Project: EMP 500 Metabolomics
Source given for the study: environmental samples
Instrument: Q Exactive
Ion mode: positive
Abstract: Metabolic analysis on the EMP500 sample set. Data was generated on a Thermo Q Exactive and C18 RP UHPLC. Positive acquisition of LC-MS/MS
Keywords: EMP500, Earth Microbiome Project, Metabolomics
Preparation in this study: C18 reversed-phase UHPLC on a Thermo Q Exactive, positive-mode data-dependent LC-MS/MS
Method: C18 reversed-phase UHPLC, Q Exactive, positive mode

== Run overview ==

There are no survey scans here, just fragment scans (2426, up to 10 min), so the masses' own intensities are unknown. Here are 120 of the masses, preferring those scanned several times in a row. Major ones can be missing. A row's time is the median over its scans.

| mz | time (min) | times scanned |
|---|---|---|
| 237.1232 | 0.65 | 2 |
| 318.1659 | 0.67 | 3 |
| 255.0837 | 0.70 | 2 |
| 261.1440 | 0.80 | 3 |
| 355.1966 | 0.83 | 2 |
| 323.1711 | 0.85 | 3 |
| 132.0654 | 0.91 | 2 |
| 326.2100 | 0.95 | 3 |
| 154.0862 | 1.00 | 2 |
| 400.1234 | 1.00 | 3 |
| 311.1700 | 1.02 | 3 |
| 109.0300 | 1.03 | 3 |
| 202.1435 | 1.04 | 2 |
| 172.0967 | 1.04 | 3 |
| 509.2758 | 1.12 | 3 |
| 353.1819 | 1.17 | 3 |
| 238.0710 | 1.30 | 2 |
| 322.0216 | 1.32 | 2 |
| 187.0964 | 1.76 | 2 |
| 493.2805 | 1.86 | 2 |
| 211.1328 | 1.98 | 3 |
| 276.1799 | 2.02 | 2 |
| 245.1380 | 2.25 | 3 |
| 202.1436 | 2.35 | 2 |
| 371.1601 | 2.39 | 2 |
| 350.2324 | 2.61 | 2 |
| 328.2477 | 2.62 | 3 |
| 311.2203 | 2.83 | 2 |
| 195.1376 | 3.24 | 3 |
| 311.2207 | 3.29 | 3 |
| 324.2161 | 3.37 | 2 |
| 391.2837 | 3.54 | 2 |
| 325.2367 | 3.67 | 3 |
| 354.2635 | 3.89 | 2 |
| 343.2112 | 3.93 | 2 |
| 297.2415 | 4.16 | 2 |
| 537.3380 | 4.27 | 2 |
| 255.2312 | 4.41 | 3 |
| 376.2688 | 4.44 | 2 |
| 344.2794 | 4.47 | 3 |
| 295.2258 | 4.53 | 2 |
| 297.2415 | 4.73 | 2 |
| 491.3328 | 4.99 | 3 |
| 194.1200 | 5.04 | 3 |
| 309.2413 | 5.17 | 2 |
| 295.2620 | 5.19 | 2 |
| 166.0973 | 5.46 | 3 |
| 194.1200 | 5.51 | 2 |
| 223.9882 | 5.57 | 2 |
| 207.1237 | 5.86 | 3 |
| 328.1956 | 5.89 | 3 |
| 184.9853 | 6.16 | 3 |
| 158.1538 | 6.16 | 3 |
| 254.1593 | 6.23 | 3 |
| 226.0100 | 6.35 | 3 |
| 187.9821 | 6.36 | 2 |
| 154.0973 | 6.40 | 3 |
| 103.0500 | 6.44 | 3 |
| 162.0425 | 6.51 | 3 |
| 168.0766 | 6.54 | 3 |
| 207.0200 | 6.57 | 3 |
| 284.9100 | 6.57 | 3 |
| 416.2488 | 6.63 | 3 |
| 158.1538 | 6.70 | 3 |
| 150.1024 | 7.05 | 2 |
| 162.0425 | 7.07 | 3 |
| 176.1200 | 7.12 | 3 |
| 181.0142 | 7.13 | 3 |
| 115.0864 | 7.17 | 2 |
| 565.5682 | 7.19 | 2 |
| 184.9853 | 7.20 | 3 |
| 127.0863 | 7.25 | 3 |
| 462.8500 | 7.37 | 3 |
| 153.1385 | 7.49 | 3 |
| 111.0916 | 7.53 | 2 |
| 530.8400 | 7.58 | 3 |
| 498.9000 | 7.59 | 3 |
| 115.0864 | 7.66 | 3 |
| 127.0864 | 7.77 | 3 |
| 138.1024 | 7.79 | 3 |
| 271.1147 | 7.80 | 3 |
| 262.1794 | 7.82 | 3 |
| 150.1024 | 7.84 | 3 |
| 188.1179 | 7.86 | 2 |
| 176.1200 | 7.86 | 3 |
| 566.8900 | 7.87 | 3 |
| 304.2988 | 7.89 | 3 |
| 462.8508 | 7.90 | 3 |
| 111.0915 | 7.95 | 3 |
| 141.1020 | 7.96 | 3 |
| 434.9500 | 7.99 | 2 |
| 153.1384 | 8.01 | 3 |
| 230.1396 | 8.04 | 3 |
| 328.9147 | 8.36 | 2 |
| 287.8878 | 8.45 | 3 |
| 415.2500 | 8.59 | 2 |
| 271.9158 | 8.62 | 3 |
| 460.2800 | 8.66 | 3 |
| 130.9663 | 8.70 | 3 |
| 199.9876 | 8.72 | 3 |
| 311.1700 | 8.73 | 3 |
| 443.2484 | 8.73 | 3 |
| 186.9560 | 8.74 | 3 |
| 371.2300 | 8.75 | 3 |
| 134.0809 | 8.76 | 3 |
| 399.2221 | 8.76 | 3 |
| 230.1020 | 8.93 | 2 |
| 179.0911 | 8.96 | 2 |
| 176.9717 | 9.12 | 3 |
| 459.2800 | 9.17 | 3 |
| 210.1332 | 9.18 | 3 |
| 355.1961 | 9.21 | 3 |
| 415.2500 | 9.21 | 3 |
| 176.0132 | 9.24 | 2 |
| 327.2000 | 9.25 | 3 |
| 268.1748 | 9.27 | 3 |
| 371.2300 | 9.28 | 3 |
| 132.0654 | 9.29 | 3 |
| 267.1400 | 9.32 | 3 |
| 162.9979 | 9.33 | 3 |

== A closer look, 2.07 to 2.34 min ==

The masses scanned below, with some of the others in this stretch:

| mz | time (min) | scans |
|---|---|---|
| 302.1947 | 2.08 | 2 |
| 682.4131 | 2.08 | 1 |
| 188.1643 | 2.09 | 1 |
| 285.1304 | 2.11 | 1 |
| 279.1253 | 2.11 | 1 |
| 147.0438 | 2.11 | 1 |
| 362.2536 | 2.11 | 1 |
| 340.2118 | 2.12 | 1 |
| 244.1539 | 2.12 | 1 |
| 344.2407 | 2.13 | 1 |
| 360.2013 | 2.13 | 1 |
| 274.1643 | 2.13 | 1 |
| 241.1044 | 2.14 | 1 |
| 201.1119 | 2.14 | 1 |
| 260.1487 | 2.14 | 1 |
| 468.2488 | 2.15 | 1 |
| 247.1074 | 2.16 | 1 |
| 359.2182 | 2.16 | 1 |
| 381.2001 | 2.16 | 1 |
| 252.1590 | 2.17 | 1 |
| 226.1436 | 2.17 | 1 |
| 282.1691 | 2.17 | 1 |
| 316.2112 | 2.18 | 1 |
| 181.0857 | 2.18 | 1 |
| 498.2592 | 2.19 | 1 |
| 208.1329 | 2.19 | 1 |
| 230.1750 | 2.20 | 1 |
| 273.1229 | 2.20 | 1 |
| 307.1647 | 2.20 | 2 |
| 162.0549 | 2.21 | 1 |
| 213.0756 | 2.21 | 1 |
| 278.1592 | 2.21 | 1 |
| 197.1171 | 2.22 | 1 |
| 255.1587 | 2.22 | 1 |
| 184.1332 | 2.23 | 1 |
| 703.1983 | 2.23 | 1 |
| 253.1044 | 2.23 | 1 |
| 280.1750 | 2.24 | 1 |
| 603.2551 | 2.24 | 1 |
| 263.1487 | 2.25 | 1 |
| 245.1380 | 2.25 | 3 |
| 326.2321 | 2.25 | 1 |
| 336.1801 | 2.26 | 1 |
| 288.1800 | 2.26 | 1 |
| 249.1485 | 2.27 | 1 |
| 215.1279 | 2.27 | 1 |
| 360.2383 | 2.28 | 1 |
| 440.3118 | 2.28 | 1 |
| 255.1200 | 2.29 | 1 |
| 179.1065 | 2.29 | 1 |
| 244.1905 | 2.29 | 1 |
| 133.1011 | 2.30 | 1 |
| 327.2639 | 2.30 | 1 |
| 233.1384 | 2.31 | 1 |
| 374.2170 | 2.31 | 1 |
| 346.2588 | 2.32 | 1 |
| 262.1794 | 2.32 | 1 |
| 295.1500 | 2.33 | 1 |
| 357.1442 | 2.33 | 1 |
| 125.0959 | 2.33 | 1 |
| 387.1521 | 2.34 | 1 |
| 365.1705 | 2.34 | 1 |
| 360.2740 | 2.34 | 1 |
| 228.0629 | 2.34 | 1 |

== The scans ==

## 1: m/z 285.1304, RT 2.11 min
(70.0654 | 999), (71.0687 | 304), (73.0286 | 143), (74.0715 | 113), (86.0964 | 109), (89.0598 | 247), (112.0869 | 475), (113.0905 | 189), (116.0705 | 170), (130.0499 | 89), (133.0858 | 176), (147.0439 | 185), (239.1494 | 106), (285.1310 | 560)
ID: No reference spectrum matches. No confident formula. By mass alone: 116.0705 C5H10NO2+, 89.0598 C4H9O2+, 86.0964 C5H12N+, 74.0715 C2H8N3+, 73.0286 C3H5O2+, 70.0654 C4H8N+. Possible markers: 89.0598 (polyethylene glycol unit), 70.0654 (proline immonium).

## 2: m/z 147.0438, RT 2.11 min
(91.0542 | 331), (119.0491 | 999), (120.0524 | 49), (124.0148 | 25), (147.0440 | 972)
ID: The ion is C9H7O2+. Confidence 1.00.
Fragment ions: m/z 91.0542 C7H7+ (C2O2 lost); m/z 119.0491 C8H7O+ (CO lost); m/z 147.0440 C9H7O2+ (precursor)

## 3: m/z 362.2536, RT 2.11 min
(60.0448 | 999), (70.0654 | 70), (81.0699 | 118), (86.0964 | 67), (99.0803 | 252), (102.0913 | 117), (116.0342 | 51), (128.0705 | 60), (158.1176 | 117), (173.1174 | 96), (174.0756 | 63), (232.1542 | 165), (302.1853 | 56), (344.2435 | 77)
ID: Ion C18H36NO6+, likely [M+H]+ of C18H35NO6; structure open. Confidence 0.74.
Fragment ions: m/z 60.0448 C2H6NO+; m/z 70.0654 C4H8N+; m/z 81.0699 C6H9+; m/z 86.0964 C5H12N+; m/z 99.0803 C6H11O+; m/z 102.0913 C5H12NO+; m/z 116.0342 C4H6NO3+; m/z 128.0705 C6H10NO2+; m/z 158.1176 C8H16NO2+; m/z 173.1174 C9H17O3+; m/z 174.0756 C7H12NO4+; m/z 232.1542 C11H22NO4+; m/z 344.2435 C18H34NO5+ (H2O lost)
Possible structures for C18H35NO6 [M+H]+ (probability): Broussonetine E, O=C(CCCO)CCCCCCCCC(O)C1NC(CO)C(O)C1O: 0.14; Broussonetine F, O=C(CCCCO)CCCCCCCC(O)C1NC(CO)C(O)C1O: 0.11; not listed: 0.75

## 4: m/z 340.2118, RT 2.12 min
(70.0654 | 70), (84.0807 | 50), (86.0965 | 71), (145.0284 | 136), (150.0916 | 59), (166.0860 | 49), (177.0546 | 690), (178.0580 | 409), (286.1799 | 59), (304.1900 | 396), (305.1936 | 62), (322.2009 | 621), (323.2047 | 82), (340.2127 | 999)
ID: Ion formula probably C18H30NO5+. Confidence 0.60.
Fragment ions: m/z 70.0654 C4H8N+; m/z 84.0807 C5H10N+; m/z 86.0965 C5H12N+; m/z 145.0284 C9H5O2+; m/z 150.0916 C9H12NO+; m/z 166.0860 C9H12NO2+; m/z 177.0546 C10H9O3+; m/z 286.1799 C18H24NO2+ (3 H2O lost); m/z 304.1900 C18H26NO3+ (2 H2O lost); m/z 322.2009 C18H28NO4+ (H2O lost); m/z 340.2127 C18H30NO5+ (precursor)

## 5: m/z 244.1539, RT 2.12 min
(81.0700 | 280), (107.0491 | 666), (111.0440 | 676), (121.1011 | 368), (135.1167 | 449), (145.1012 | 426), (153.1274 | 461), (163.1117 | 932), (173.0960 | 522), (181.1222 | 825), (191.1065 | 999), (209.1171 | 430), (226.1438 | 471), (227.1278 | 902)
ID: The ion is C12H22NO4+. Confidence 1.00.
Fragment ions: m/z 81.0700 C6H9+; m/z 107.0491 C7H7O+; m/z 111.0440 C6H7O2+; m/z 121.1011 C9H13+; m/z 135.1167 C10H15+; m/z 145.1012 C11H13+; m/z 153.1274 C10H17O+ (C2H5NO3 lost); m/z 163.1117 C11H15O+; m/z 173.0960 C12H13O+; m/z 181.1222 C11H17O2+ (CH5NO2 lost); m/z 191.1065 C12H15O2+ (2 H2O + NH3 lost); m/z 209.1171 C12H17O3+ (H2O + NH3 lost); m/z 226.1438 C12H20NO3+ (H2O lost); m/z 227.1278 C12H19O4+ (NH3 lost)

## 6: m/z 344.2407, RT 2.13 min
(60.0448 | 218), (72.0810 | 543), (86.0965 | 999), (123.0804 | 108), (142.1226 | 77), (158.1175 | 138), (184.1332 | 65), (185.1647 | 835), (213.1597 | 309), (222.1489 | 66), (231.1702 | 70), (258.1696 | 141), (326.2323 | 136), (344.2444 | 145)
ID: Appears at about the same time as scan 3, and together they fit one molecule, C18H35NO6, as [M+H]+ there and [M+H-H2O]+ here. That would make the ion C18H34NO5+.
Fragment ions: m/z 60.0448 C2H6NO+; m/z 72.0810 C4H10N+; m/z 86.0965 C5H12N+; m/z 123.0804 C8H11O+; m/z 142.1226 C8H16NO+; m/z 158.1175 C8H16NO2+; m/z 184.1332 C10H18NO2+; m/z 258.1696 C13H24NO4+ (C5H10O lost); m/z 326.2323 C18H32NO4+ (H2O lost); m/z 344.2444 C18H34NO5+ (precursor)

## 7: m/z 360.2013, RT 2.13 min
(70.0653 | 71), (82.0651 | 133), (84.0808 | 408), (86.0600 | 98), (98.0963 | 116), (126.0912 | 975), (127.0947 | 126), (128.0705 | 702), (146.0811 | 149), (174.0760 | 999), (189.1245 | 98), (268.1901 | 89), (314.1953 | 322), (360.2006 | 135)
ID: Ion formula probably C17H30NO7+. Confidence 0.80.
Fragment ions: m/z 70.0653 C4H8N+; m/z 82.0651 C5H8N+; m/z 84.0808 C5H10N+; m/z 86.0600 C4H8NO+; m/z 98.0963 C6H12N+; m/z 126.0912 C7H12NO+; m/z 128.0705 C6H10NO2+; m/z 146.0811 C6H12NO3+; m/z 174.0760 C7H12NO4+; m/z 268.1901 C15H26NO3+ (C2H4O4 lost); m/z 314.1953 C16H28NO5+ (CH2O2 lost); m/z 360.2006 C17H30NO7+ (precursor)

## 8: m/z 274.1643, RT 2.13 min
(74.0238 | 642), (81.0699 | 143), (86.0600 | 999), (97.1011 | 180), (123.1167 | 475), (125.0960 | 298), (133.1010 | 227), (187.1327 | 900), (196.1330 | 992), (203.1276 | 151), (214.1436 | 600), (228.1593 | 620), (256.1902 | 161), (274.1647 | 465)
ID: Ion C13H24NO5+, likely [M+H]+ of C13H23NO5; structure open. Confidence 0.96.
Fragment ions: m/z 74.0238 C2H4NO2+; m/z 81.0699 C6H9+; m/z 86.0600 C4H8NO+; m/z 97.1011 C7H13+; m/z 123.1167 C9H15+; m/z 125.0960 C8H13O+; m/z 133.1010 C10H13+; m/z 187.1327 C10H19O3+ (C3H5NO2 lost); m/z 196.1330 C11H18NO2+ (C2H6O3 lost); m/z 203.1276 C10H19O4+ (C3H5NO lost); m/z 214.1436 C11H20NO3+ (C2H4O2 lost); m/z 228.1593 C12H22NO3+ (CH2O2 lost); m/z 274.1647 C13H24NO5+ (precursor)

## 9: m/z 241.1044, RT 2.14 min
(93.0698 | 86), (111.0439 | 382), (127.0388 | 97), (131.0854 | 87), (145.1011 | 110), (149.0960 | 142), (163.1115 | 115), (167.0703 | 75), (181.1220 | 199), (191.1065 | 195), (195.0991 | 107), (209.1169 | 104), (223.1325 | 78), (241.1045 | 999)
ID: Ion C10H18NaO5+, likely [M+Na]+ of C10H18O5; structure open. Another ion of the same compound would help confirm this. Confidence 0.93.
Fragment ions: m/z 93.0698 C7H9+; m/z 111.0439 C6H7O2+; m/z 127.0388 C6H7O3+; m/z 131.0854 C10H11+; m/z 149.0960 C10H13O+; m/z 167.0703 C9H11O3+; m/z 195.0991 C9H16NaO3+ (CH2O2 lost); m/z 241.1045 C10H18NaO5+ (precursor)

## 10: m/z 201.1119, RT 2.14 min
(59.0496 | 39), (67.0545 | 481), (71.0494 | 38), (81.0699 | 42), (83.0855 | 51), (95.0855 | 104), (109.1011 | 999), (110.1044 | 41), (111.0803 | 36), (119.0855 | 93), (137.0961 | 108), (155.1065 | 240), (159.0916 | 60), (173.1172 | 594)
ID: The ion is C10H17O4+. Confidence 1.00.
Fragment ions: m/z 67.0545 C5H7+; m/z 81.0699 C6H9+; m/z 83.0855 C6H11+; m/z 95.0855 C7H11+; m/z 109.1011 C8H13+ (C2H4O4 lost); m/z 119.0855 C9H11+; m/z 137.0961 C9H13O+ (CH2O2 + H2O lost); m/z 155.1065 C9H15O2+ (CH2O2 lost); m/z 173.1172 C9H17O3+ (CO lost)

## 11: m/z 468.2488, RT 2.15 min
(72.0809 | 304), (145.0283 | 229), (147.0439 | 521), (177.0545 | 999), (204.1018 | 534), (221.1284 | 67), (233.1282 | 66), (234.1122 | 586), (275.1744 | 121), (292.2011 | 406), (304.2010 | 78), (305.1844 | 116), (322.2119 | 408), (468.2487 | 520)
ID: Tentatively COc1cc(C=CC(=O)NCCCCN(CCCN)C(=O)C=Cc2ccc(O)cc2)ccc1O or a related isomer (C26H33N3O5, [M+H]+). Confidence 0.53. Likely class: Cinnamic acids and derivatives.
Fragment ions: m/z 72.0809 C4H10N+; m/z 145.0283 C9H5O2+; m/z 147.0439 C9H7O2+; m/z 177.0545 C10H9O3+; m/z 204.1018 C12H14NO2+; m/z 221.1284 C12H17N2O2+; m/z 233.1282 C13H17N2O2+; m/z 234.1122 C13H16NO3+; m/z 275.1744 C16H23N2O2+; m/z 292.2011 C16H26N3O2+; m/z 304.2010 C17H26N3O2+; m/z 305.1844 C17H25N2O3+; m/z 322.2119 C17H28N3O3+; m/z 468.2487 C26H34N3O5+ (precursor)
Possible structures for C26H33N3O5 [M+H]+ (probability): COc1cc(C=CC(=O)NCCCCN(CCCN)C(=O)C=Cc2ccc(O)cc2)ccc1O: 0.12; COc1cc(C=CC(=O)NCCCCNCCCNC(=O)C=Cc2ccc(O)cc2)ccc1O: 0.11; COc1cc(C=CC(=O)N(CCCCN)CCCNC(=O)C=Cc2ccc(O)cc2)ccc1O: 0.10; COc1cc(C=CC(=O)NCCCNCCCCNC(=O)C=Cc2ccc(O)cc2)ccc1O: 0.05; not listed: 0.62

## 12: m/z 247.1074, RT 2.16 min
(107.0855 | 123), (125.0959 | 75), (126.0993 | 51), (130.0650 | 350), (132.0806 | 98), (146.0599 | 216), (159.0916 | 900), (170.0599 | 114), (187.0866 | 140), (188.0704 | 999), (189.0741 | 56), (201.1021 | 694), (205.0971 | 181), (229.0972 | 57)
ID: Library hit: N-Acetyltryptophan; C13H14N2O3; [M+H]+; CC(=O)NC(Cc1c[nH]c2ccccc12)C(=O)O. Belongs to Organic acids and derivatives / Carboxylic acids and derivatives.
Fragment ions: m/z 130.0650 C9H8N+ indolylmethyl (quinolinium); m/z 132.0806 C9H10N+ (*Cc1c[nH]c2ccccc12); m/z 146.0599 C9H8NO+; m/z 159.0916 C10H11N2+ tryptophan immonium; m/z 170.0599 C11H8NO+ (C2H7NO2 lost); m/z 187.0866 C11H11N2O+ (C2H4O2 lost); m/z 188.0704 C11H10NO2+ (*C(Cc1c[nH]c2ccccc12)C(=O)O); m/z 201.1021 C12H13N2O+ (CH2O2 lost); m/z 205.0971 C11H13N2O2+ (C2H2O lost); m/z 229.0972 C13H13N2O2+ (H2O lost)

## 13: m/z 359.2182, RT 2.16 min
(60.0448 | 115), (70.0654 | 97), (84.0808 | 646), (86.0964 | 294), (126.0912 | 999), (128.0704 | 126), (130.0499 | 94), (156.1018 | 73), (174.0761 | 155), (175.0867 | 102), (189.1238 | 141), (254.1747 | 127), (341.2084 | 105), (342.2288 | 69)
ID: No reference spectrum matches. Formula candidates: C17H31N2O6+ 0.79. The first would be C17H30N2O6 as [M+H]+. Under C17H31N2O6+: assigned product ions: 341.2084 C17H29N2O5+, 254.1747 C14H24NO3+, 189.1238 C8H17N2O3+, 175.0867 C10H11N2O+, 174.0761 C7H12NO4+, 156.1018 C8H14NO2+, 130.0499 C5H8NO3+, 128.0704 C6H10NO2+, 126.0912 C7H12NO+, 86.0964 C5H12N+, 84.0808 C5H10N+, 70.0654 C4H8N+, 60.0448 C2H6NO+. Precursor loses H2O to 341.2084.

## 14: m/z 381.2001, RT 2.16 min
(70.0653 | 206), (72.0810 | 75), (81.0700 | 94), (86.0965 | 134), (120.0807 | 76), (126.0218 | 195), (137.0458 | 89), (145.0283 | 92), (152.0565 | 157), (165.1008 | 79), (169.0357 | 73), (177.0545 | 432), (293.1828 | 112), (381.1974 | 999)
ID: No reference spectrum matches. No confident formula. By mass alone: 120.0807 C8H10N+, 86.0965 C5H12N+, 81.0700 C6H9+, 72.0810 C4H10N+, 70.0653 C4H8N+. Possible markers: 120.0807 (phenylalanine immonium), 86.0965 (leucine or isoleucine immonium), 70.0653 (proline immonium).

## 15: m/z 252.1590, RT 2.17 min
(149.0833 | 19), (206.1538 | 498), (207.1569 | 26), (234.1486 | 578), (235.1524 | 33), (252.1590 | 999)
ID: Ion C14H22NO3+, likely [M+H]+ of C14H21NO3; structure open. Confidence 0.93.
Fragment ions: m/z 206.1538 C13H20NO+ (CH2O2 lost); m/z 234.1486 C14H20NO2+ (H2O lost); m/z 252.1590 C14H22NO3+ (precursor)
Possible structures for C14H21NO3 [M+H]+ (probability): CC(C)CC(NCCc1ccc(O)cc1)C(=O)O: 0.10; 8-(5-hydroxy-6-methyl-2-pyridinyl)octanoic acid, Cc1nc(CCCCCCCC(=O)O)ccc1O: 0.06; 2-[(2-hydroxy-2-phenylethyl)amino]-4-methylpentanoic acid, CC(C)CC(NCC(O)c1ccccc1)C(=O)O: 0.05; not listed: 0.79

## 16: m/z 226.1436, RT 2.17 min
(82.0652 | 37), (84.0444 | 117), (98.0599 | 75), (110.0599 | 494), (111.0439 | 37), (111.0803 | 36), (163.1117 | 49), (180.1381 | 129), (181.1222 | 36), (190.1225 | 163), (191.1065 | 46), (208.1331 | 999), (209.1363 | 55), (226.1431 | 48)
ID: The ion is C12H20NO3+. Confidence 1.00.
Fragment ions: m/z 84.0444 C4H6NO+; m/z 98.0599 C5H8NO+; m/z 110.0599 C6H8NO+; m/z 163.1117 C11H15O+ (CH5NO2 lost); m/z 180.1381 C11H18NO+ (CH2O2 lost); m/z 190.1225 C12H16NO+ (2 H2O lost); m/z 191.1065 C12H15O2+ (H2O + NH3 lost); m/z 208.1331 C12H18NO2+ (H2O lost); m/z 226.1431 C12H20NO3+ (precursor)

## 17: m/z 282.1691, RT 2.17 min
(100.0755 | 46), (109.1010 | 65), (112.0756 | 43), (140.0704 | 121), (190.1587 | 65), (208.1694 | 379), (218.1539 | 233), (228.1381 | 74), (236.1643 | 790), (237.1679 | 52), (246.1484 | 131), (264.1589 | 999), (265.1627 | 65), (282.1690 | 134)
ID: Ion C15H24NO4+, likely [M+H]+ of C15H23NO4; structure open. Confidence 0.85.
Fragment ions: m/z 100.0755 C5H10NO+; m/z 109.1010 C8H13+; m/z 112.0756 C6H10NO+; m/z 140.0704 C7H10NO2+; m/z 190.1587 C13H20N+ (C2H4O4 lost); m/z 208.1694 C13H22NO+ (C2H2O3 lost); m/z 218.1539 C14H20NO+ (CH2O2 + H2O lost); m/z 228.1381 C15H18NO+ (3 H2O lost); m/z 236.1643 C14H22NO2+ (CH2O2 lost); m/z 246.1484 C15H20NO2+ (2 H2O lost); m/z 264.1589 C15H22NO3+ (H2O lost); m/z 282.1690 C15H24NO4+ (precursor)
Possible structures for C15H23NO4 [M+H]+ (probability): Myxofacycline C, CC(C)CCCCC(=O)c1cc(CCCC(=O)O)no1: 0.09; CCC1C(=O)NC(C=O)(C(O)C2C=CCCC2)C1(C)O: 0.07; Dainic Acid A, CC(C)=CCC=C(C)C1CNC(C(=O)O)C1CC(=O)O: 0.06; CC12OC(=O)C1(CC1CCCCC1)NC(=O)C2CCO (in silico): 0.04; CC=CCCCCC(O)C12NC(=O)C(C)C1(C)OC2=O: 0.04; not listed: 0.70

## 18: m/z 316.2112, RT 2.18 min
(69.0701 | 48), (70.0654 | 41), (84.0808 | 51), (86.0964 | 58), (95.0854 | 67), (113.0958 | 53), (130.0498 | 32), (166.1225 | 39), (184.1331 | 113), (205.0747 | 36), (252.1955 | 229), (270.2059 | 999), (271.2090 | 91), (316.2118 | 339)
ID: Ion C16H30NO5+, likely [M+H]+ of C16H29NO5; structure open. Confidence 0.88. Likely class: Carboxylic acids and derivatives.
Fragment ions: m/z 69.0701 C5H9+; m/z 70.0654 C4H8N+; m/z 84.0808 C5H10N+; m/z 86.0964 C5H12N+; m/z 95.0854 C7H11+; m/z 113.0958 C7H13O+; m/z 184.1331 C10H18NO2+; m/z 252.1955 C15H26NO2+ (CH2O2 + H2O lost); m/z 270.2059 C15H28NO3+ (CH2O2 lost); m/z 316.2118 C16H30NO5+ (precursor)

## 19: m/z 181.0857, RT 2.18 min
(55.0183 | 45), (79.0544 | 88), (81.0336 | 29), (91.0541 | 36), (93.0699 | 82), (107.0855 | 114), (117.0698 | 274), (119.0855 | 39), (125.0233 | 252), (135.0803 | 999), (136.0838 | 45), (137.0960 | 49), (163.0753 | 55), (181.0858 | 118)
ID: Level 3: related to the [M+H-H2O]+ ion of Sebacic acid, O=C(O)CCCCCCCCC(=O)O, with -H4 (-4.0313 Da). Ion formula C10H13O3+. The link is tentative.
Fragment ions: m/z 79.0544 C6H7+; m/z 81.0336 C5H5O+; m/z 91.0541 C7H7+ (C3H6O3 lost); m/z 93.0699 C7H9+ (C3H4O3 lost); m/z 107.0855 C8H11+ (C2H2O3 lost); m/z 117.0698 C9H9+ (CH2O2 + H2O lost); m/z 119.0855 C9H11+ (CH2O3 lost); m/z 135.0803 C9H11O+ (CH2O2 lost); m/z 163.0753 C10H11O2+ (H2O lost); m/z 181.0858 C10H13O3+ (precursor)

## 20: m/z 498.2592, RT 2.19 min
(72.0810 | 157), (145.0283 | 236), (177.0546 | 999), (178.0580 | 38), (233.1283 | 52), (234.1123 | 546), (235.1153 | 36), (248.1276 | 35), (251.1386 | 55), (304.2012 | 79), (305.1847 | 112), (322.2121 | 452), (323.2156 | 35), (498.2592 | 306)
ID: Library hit: Di-feruloyl-spermidine; C27H35N3O6; [M+H]+; N(CCCCNCCCNC(=O)C=Cc1ccc(O)c(OC)c1)C(=O)C=Cc1ccc(O)c(OC)c1. Stereochemistry is not determined. Class: Benzenoids > Phenols.
Fragment ions: m/z 145.0283 C9H5O2+; m/z 177.0546 C10H9O3+ feruloyl acylium; m/z 234.1123 C13H16NO3+ (*CCCNC(=O)C=Cc1ccc(O)c(OC)c1); m/z 305.1847 C17H25N2O3+; m/z 322.2121 C17H28N3O3+; m/z 498.2592 C27H36N3O6+ (precursor)

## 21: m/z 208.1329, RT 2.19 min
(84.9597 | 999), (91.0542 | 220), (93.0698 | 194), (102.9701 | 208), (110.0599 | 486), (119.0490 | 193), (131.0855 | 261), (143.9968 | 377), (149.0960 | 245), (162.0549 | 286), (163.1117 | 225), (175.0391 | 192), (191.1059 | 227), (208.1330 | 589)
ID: The ion is C12H18NO2+. Confidence 0.92.
Fragment ions: m/z 91.0542 C7H7+; m/z 93.0698 C7H9+; m/z 119.0490 C8H7O+ (C4H11NO lost); m/z 131.0855 C10H11+ (C2H7NO2 lost); m/z 149.0960 C10H13O+ (C2H5NO lost); m/z 163.1117 C11H15O+ (CH3NO lost); m/z 191.1059 C12H15O2+ (NH3 lost); m/z 208.1330 C12H18NO2+ (precursor)

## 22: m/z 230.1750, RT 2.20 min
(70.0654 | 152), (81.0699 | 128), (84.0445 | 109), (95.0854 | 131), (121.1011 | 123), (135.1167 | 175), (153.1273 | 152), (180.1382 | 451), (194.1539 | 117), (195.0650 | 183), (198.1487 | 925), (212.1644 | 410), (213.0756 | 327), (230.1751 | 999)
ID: The ion is C12H24NO3+. Confidence 0.98.
Fragment ions: m/z 70.0654 C4H8N+; m/z 81.0699 C6H9+; m/z 84.0445 C4H6NO+; m/z 95.0854 C7H11+; m/z 121.1011 C9H13+; m/z 135.1167 C10H15+; m/z 153.1273 C10H17O+ (C2H7NO2 lost); m/z 180.1382 C11H18NO+; m/z 194.1539 C12H20NO+ (2 H2O lost); m/z 198.1487 C11H20NO2+ (CH4O lost); m/z 212.1644 C12H22NO2+ (H2O lost); m/z 230.1751 C12H24NO3+ (precursor)

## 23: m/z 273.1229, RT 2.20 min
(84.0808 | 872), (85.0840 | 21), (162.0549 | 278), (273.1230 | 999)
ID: Ion formula probably C15H17N2O3+. Confidence 0.64.
Fragment ions: m/z 84.0808 C5H10N+; m/z 162.0549 C9H8NO2+; m/z 273.1230 C15H17N2O3+ (precursor)
Possible structures for C15H16N2O3 [M+H]+ (probability): N-(2-oxochromen-6-yl)piperidine-2-carboxamide, O=C(Nc1ccc2oc(=O)ccc2c1)C1CCCCN1: 0.07; 1-oxo-2-[(3S)-2-oxoazepan-3-yl]-3H-isoindole-4-carbaldehyde, O=Cc1cccc2c1CN(C1CCCCNC1=O)C2=O: 0.04; 4-methyl-2-[(3S)-2-oxoazepan-3-yl]isoindole-1,3-dione, Cc1cccc2c1C(=O)N(C1CCCCNC1=O)C2=O: 0.03; not listed: 0.86

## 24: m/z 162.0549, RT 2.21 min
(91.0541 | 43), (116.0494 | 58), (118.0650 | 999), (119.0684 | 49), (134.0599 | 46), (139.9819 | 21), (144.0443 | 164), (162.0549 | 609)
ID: C9H7NO2, seen as [M+H]+. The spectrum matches Indole-3-carboxylic acid, O=C(O)c1c[nH]c2ccccc12 (MSI level 2). (Indoles and derivatives).
Fragment ions: m/z 91.0541 C7H7+ (C2HNO2 lost); m/z 116.0494 C8H6N+ (CH2O2 lost); m/z 118.0650 C8H8N+ (CO2 lost); m/z 134.0599 C8H8NO+ (CO lost); m/z 144.0443 C9H6NO+ (H2O lost); m/z 162.0549 C9H8NO2+ (precursor)

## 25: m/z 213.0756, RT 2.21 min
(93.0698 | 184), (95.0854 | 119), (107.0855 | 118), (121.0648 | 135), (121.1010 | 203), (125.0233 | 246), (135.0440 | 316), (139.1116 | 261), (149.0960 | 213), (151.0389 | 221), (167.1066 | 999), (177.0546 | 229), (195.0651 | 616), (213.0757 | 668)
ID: Ion C10H13O5+, likely [M+H]+ of C10H12O5; structure open. Confidence 0.82.
Fragment ions: m/z 93.0698 C7H9+; m/z 95.0854 C7H11+; m/z 107.0855 C8H11+; m/z 121.0648 C8H9O+ (C2H4O4 lost); m/z 125.0233 C6H5O3+ (C4H8O2 lost); m/z 135.0440 C8H7O2+ (C2H6O3 lost); m/z 151.0389 C8H7O3+ (C2H6O2 lost); m/z 177.0546 C10H9O3+ (2 H2O lost); m/z 195.0651 C10H11O4+ (H2O lost); m/z 213.0757 C10H13O5+ (precursor)
Possible structures for C10H12O5 [M+H]+ (probability): 5-(4-carboxybutyl)furan-2-carboxylic acid, O=C(O)CCCCc1ccc(C(=O)O)o1: 0.36; not listed: 0.64

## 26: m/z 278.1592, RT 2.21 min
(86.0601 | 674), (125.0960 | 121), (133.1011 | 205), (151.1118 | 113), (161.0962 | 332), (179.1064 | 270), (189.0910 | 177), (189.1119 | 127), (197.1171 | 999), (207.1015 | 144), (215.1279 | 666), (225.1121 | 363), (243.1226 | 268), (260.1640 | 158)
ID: The ion is C12H24NO6+. Confidence 0.97.
Fragment ions: m/z 125.0960 C8H13O+; m/z 133.1011 C10H13+; m/z 151.1118 C10H15O+; m/z 161.0962 C11H13O+; m/z 179.1064 C11H15O2+; m/z 189.0910 C12H13O2+; m/z 189.1119 C9H17O4+ (C3H7NO2 lost); m/z 197.1171 C11H17O3+; m/z 207.1015 C12H15O3+; m/z 215.1279 C11H19O4+ (CH5NO2 lost); m/z 225.1121 C12H17O4+ (2 H2O + NH3 lost); m/z 243.1226 C12H19O5+ (H2O + NH3 lost)

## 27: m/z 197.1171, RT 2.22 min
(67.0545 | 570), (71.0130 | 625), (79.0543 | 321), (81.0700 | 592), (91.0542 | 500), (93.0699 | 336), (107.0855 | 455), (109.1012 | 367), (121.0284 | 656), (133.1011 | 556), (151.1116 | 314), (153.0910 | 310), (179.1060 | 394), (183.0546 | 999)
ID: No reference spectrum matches. No confident formula. Precursor loses H2O to 179.1060, CH2O2 to 151.1116, CH2O2 + H2O to 133.1011. By mass alone: 133.1011 C10H13+, 109.1012 C8H13+, 107.0855 C8H11+, 93.0699 C7H9+, 91.0542 C7H7+, 81.0700 C6H9+, 79.0543 C6H7+, 71.0130 C3H3O2+, 67.0545 C5H7+. Possible markers: 91.0542 (benzyl or tropylium).

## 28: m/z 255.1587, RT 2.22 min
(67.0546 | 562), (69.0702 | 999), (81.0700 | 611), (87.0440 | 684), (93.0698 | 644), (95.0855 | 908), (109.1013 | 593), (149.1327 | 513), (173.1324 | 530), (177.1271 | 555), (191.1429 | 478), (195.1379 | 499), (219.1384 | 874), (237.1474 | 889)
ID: The ion is C14H23O4+. Confidence 0.99.
Fragment ions: m/z 67.0546 C5H7+; m/z 69.0702 C5H9+; m/z 81.0700 C6H9+; m/z 87.0440 C4H7O2+; m/z 93.0698 C7H9+; m/z 95.0855 C7H11+; m/z 109.1013 C8H13+; m/z 149.1327 C11H17+; m/z 173.1324 C13H17+; m/z 177.1271 C12H17O+ (C2H6O3 lost); m/z 191.1429 C13H19O+ (CH2O2 + H2O lost); m/z 195.1379 C12H19O2+ (C2H4O2 lost); m/z 219.1384 C14H19O2+ (2 H2O lost); m/z 237.1474 C14H21O3+ (H2O lost)

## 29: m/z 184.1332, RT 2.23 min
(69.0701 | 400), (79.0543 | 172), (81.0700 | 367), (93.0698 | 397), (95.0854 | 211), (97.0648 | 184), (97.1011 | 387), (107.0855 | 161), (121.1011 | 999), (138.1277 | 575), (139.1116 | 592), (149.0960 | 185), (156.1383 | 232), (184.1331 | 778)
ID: The ion is C10H18NO2+. Confidence 1.00.
Fragment ions: m/z 69.0701 C5H9+; m/z 79.0543 C6H7+; m/z 81.0700 C6H9+; m/z 93.0698 C7H9+ (C3H9NO2 lost); m/z 95.0854 C7H11+ (C3H7NO2 lost); m/z 97.0648 C6H9O+ (C4H9NO lost); m/z 97.1011 C7H13+ (C3H5NO2 lost); m/z 107.0855 C8H11+ (C2H7NO2 lost); m/z 121.1011 C9H13+ (CH5NO2 lost); m/z 138.1277 C9H16N+ (CH2O2 lost); m/z 139.1116 C9H15O+ (CH3NO lost); m/z 149.0960 C10H13O+ (H2O + NH3 lost); m/z 156.1383 C9H18NO+ (CO lost); m/z 184.1331 C10H18NO2+ (precursor)

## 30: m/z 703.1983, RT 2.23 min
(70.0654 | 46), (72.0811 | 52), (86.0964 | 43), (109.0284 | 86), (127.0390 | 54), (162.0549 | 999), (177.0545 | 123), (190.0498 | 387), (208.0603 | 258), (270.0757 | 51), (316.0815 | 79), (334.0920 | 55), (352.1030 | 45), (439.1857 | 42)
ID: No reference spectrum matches. Formula candidates: C32H35N2O16+ 0.17. By mass alone: 72.0811 C4H10N+.

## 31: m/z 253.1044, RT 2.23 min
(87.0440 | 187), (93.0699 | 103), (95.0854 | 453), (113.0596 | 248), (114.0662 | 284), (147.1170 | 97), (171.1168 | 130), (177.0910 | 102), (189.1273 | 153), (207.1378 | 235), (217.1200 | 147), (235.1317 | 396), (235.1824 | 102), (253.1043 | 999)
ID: Ion formula probably C11H18NaO5+. A better scan would help confirm this. Confidence 0.70.
Fragment ions: m/z 87.0440 C4H7O2+; m/z 93.0699 C7H9+; m/z 95.0854 C7H11+; m/z 113.0596 C6H9O2+; m/z 177.0910 C11H13O2+; m/z 253.1043 C11H18NaO5+ (precursor)

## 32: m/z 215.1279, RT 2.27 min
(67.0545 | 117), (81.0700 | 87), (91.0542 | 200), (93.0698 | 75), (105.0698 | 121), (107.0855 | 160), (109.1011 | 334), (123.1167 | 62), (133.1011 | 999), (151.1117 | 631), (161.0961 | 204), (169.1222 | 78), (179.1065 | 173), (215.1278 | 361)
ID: Formula C11H18O4, ion [M+H]+. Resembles 2-Undecenedioic acid (O=C(O)C=CCCCCCCCC(=O)O) but not peak for peak; possibly an isomer. Class: Lipids and lipid-like molecules > Fatty Acyls.
Fragment ions: m/z 81.0700 C6H9+; m/z 91.0542 C7H7+; m/z 93.0698 C7H9+; m/z 105.0698 C8H9+; m/z 107.0855 C8H11+; m/z 109.1011 C8H13+; m/z 123.1167 C9H15+ (C2H4O4 lost); m/z 133.1011 C10H13+; m/z 151.1117 C10H15O+ (CH2O2 + H2O lost); m/z 215.1278 C11H19O4+ (precursor)

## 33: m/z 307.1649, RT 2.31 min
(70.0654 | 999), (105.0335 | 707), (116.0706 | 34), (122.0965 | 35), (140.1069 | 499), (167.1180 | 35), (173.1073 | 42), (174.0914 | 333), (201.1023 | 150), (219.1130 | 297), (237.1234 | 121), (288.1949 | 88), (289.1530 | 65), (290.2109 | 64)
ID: Ion C16H23N2O4+, likely [M+H]+ of C16H22N2O4; structure open. Confidence 0.98.
Fragment ions: m/z 70.0654 C4H8N+; m/z 105.0335 C7H5O+; m/z 140.1069 C8H14NO+; m/z 173.1073 C11H13N2+; m/z 174.0914 C11H12NO+; m/z 201.1023 C12H13N2O+; m/z 219.1130 C12H15N2O2+ (C4H8O2 lost); m/z 237.1234 C12H17N2O3+ (C4H6O lost); m/z 289.1530 C16H21N2O3+ (H2O lost)

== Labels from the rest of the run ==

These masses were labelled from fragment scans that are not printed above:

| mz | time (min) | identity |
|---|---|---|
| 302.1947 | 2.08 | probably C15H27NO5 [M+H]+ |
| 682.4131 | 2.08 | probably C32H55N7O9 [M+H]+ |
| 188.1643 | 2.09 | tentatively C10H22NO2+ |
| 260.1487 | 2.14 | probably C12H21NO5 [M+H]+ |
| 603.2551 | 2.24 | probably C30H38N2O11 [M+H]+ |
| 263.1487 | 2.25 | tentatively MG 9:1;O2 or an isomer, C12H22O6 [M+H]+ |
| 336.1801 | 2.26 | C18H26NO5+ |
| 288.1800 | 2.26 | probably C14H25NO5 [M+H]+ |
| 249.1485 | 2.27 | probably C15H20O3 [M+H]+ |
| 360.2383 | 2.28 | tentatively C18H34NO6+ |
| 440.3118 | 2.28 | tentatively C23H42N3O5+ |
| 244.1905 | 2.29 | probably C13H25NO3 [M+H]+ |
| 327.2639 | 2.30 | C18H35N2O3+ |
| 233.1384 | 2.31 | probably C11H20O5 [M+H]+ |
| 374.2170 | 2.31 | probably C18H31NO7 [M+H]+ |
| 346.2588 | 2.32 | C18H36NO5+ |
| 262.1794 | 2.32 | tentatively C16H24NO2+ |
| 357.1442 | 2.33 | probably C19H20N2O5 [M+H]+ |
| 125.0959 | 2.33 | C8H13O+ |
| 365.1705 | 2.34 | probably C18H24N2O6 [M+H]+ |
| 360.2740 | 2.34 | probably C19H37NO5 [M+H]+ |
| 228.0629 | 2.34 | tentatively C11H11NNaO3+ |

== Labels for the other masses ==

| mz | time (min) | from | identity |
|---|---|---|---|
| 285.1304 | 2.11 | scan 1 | unassigned |
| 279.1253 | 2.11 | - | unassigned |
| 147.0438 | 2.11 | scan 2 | C9H7O2+ |
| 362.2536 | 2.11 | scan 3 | probably C18H35NO6 [M+H]+ |
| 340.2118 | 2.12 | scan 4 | tentatively C18H30NO5+ |
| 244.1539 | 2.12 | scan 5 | C12H22NO4+ |
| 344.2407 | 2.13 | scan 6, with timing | probably [M+H-H2O]+ of the molecule that gives 362.2536 (C18H35NO6) |
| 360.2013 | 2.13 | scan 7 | tentatively C17H30NO7+ |
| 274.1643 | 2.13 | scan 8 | probably C13H23NO5 [M+H]+ |
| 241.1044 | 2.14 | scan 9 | probably C10H18O5 [M+Na]+ |
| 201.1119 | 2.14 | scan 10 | C10H17O4+ |
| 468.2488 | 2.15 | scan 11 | tentatively COc1cc(C=CC(=O)NCCCCN(CCCN)C(=O)C=Cc2ccc(O)cc2)ccc1O or an isomer, C26H33N3O5 [M+H]+ |
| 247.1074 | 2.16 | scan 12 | putatively N-Acetyltryptophan, C13H14N2O3 [M+H]+ |
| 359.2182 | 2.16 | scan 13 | unassigned |
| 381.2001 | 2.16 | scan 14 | unassigned |
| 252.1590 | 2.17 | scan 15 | probably C14H21NO3 [M+H]+ |
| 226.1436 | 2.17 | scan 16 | C12H20NO3+ |
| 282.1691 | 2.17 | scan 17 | probably C15H23NO4 [M+H]+ |
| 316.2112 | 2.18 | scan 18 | probably C16H29NO5 [M+H]+ |
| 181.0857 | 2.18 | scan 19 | C10H13O3+ |
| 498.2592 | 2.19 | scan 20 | putatively Di-feruloyl-spermidine, C27H35N3O6 [M+H]+ |
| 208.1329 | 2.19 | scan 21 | C12H18NO2+ |
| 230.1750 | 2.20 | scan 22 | C12H24NO3+ |
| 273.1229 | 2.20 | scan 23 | tentatively C15H17N2O3+ |
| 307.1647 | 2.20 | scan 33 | probably C16H22N2O4 [M+H]+ |
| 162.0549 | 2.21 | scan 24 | putatively Indole-3-carboxylic acid, C9H7NO2 [M+H]+ |
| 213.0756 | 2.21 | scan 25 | probably C10H12O5 [M+H]+ |
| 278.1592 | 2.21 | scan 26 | C12H24NO6+ |
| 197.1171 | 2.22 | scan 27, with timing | probably [M+H-H2O]+ of the molecule that gives 215.1279 (tentatively 2-Undecenedioic acid or an isomer) |
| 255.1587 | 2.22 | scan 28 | C14H23O4+ |
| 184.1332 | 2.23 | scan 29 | C10H18NO2+ |
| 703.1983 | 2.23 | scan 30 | unassigned |
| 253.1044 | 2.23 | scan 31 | tentatively C11H18NaO5+ |
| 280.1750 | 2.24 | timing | probably [M+NH4]+ of the molecule that gives 263.1487 (tentatively MG 9:1;O2 or an isomer) |
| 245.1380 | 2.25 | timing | probably [M+H-H2O]+ of the molecule that gives 263.1487 (tentatively MG 9:1;O2 or an isomer) |
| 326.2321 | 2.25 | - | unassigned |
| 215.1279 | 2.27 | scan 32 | tentatively 2-Undecenedioic acid or an isomer, C11H18O4 [M+H]+ |
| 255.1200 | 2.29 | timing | probably [M+Na]+ of the molecule that gives 233.1384 (C11H20O5) |
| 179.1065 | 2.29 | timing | probably [M+H-2H2O]+ of the molecule that gives 215.1279 (tentatively 2-Undecenedioic acid or an isomer) |
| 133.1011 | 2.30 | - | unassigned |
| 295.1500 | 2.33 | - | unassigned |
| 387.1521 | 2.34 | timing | probably [M+Na]+ of the molecule that gives 365.1705 (C18H24N2O6) |

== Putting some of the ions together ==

- At 2.11 min, 2 masses probably come from one molecule, C18H35NO6: 362.2536 [M+H]+ and 344.2407 [M+H-H2O]+.
- At 2.25 min, 3 masses probably come from one molecule, tentatively MG 9:1;O2 or an isomer (C12H22O6): 263.1487 [M+H]+, 280.1750 [M+NH4]+ and 245.1380 [M+H-H2O]+.
- At 2.27 min, 3 masses probably come from one molecule, tentatively 2-Undecenedioic acid or an isomer (C11H18O4): 215.1279 [M+H]+, 197.1171 [M+H-H2O]+ and 179.1065 [M+H-2H2O]+.
- At 2.31 min, 2 masses probably come from one molecule, C11H20O5: 233.1384 [M+H]+ and 255.1200 [M+Na]+.
- At 2.34 min, 2 masses probably come from one molecule, C18H24N2O6: 365.1705 [M+H]+ and 387.1521 [M+Na]+.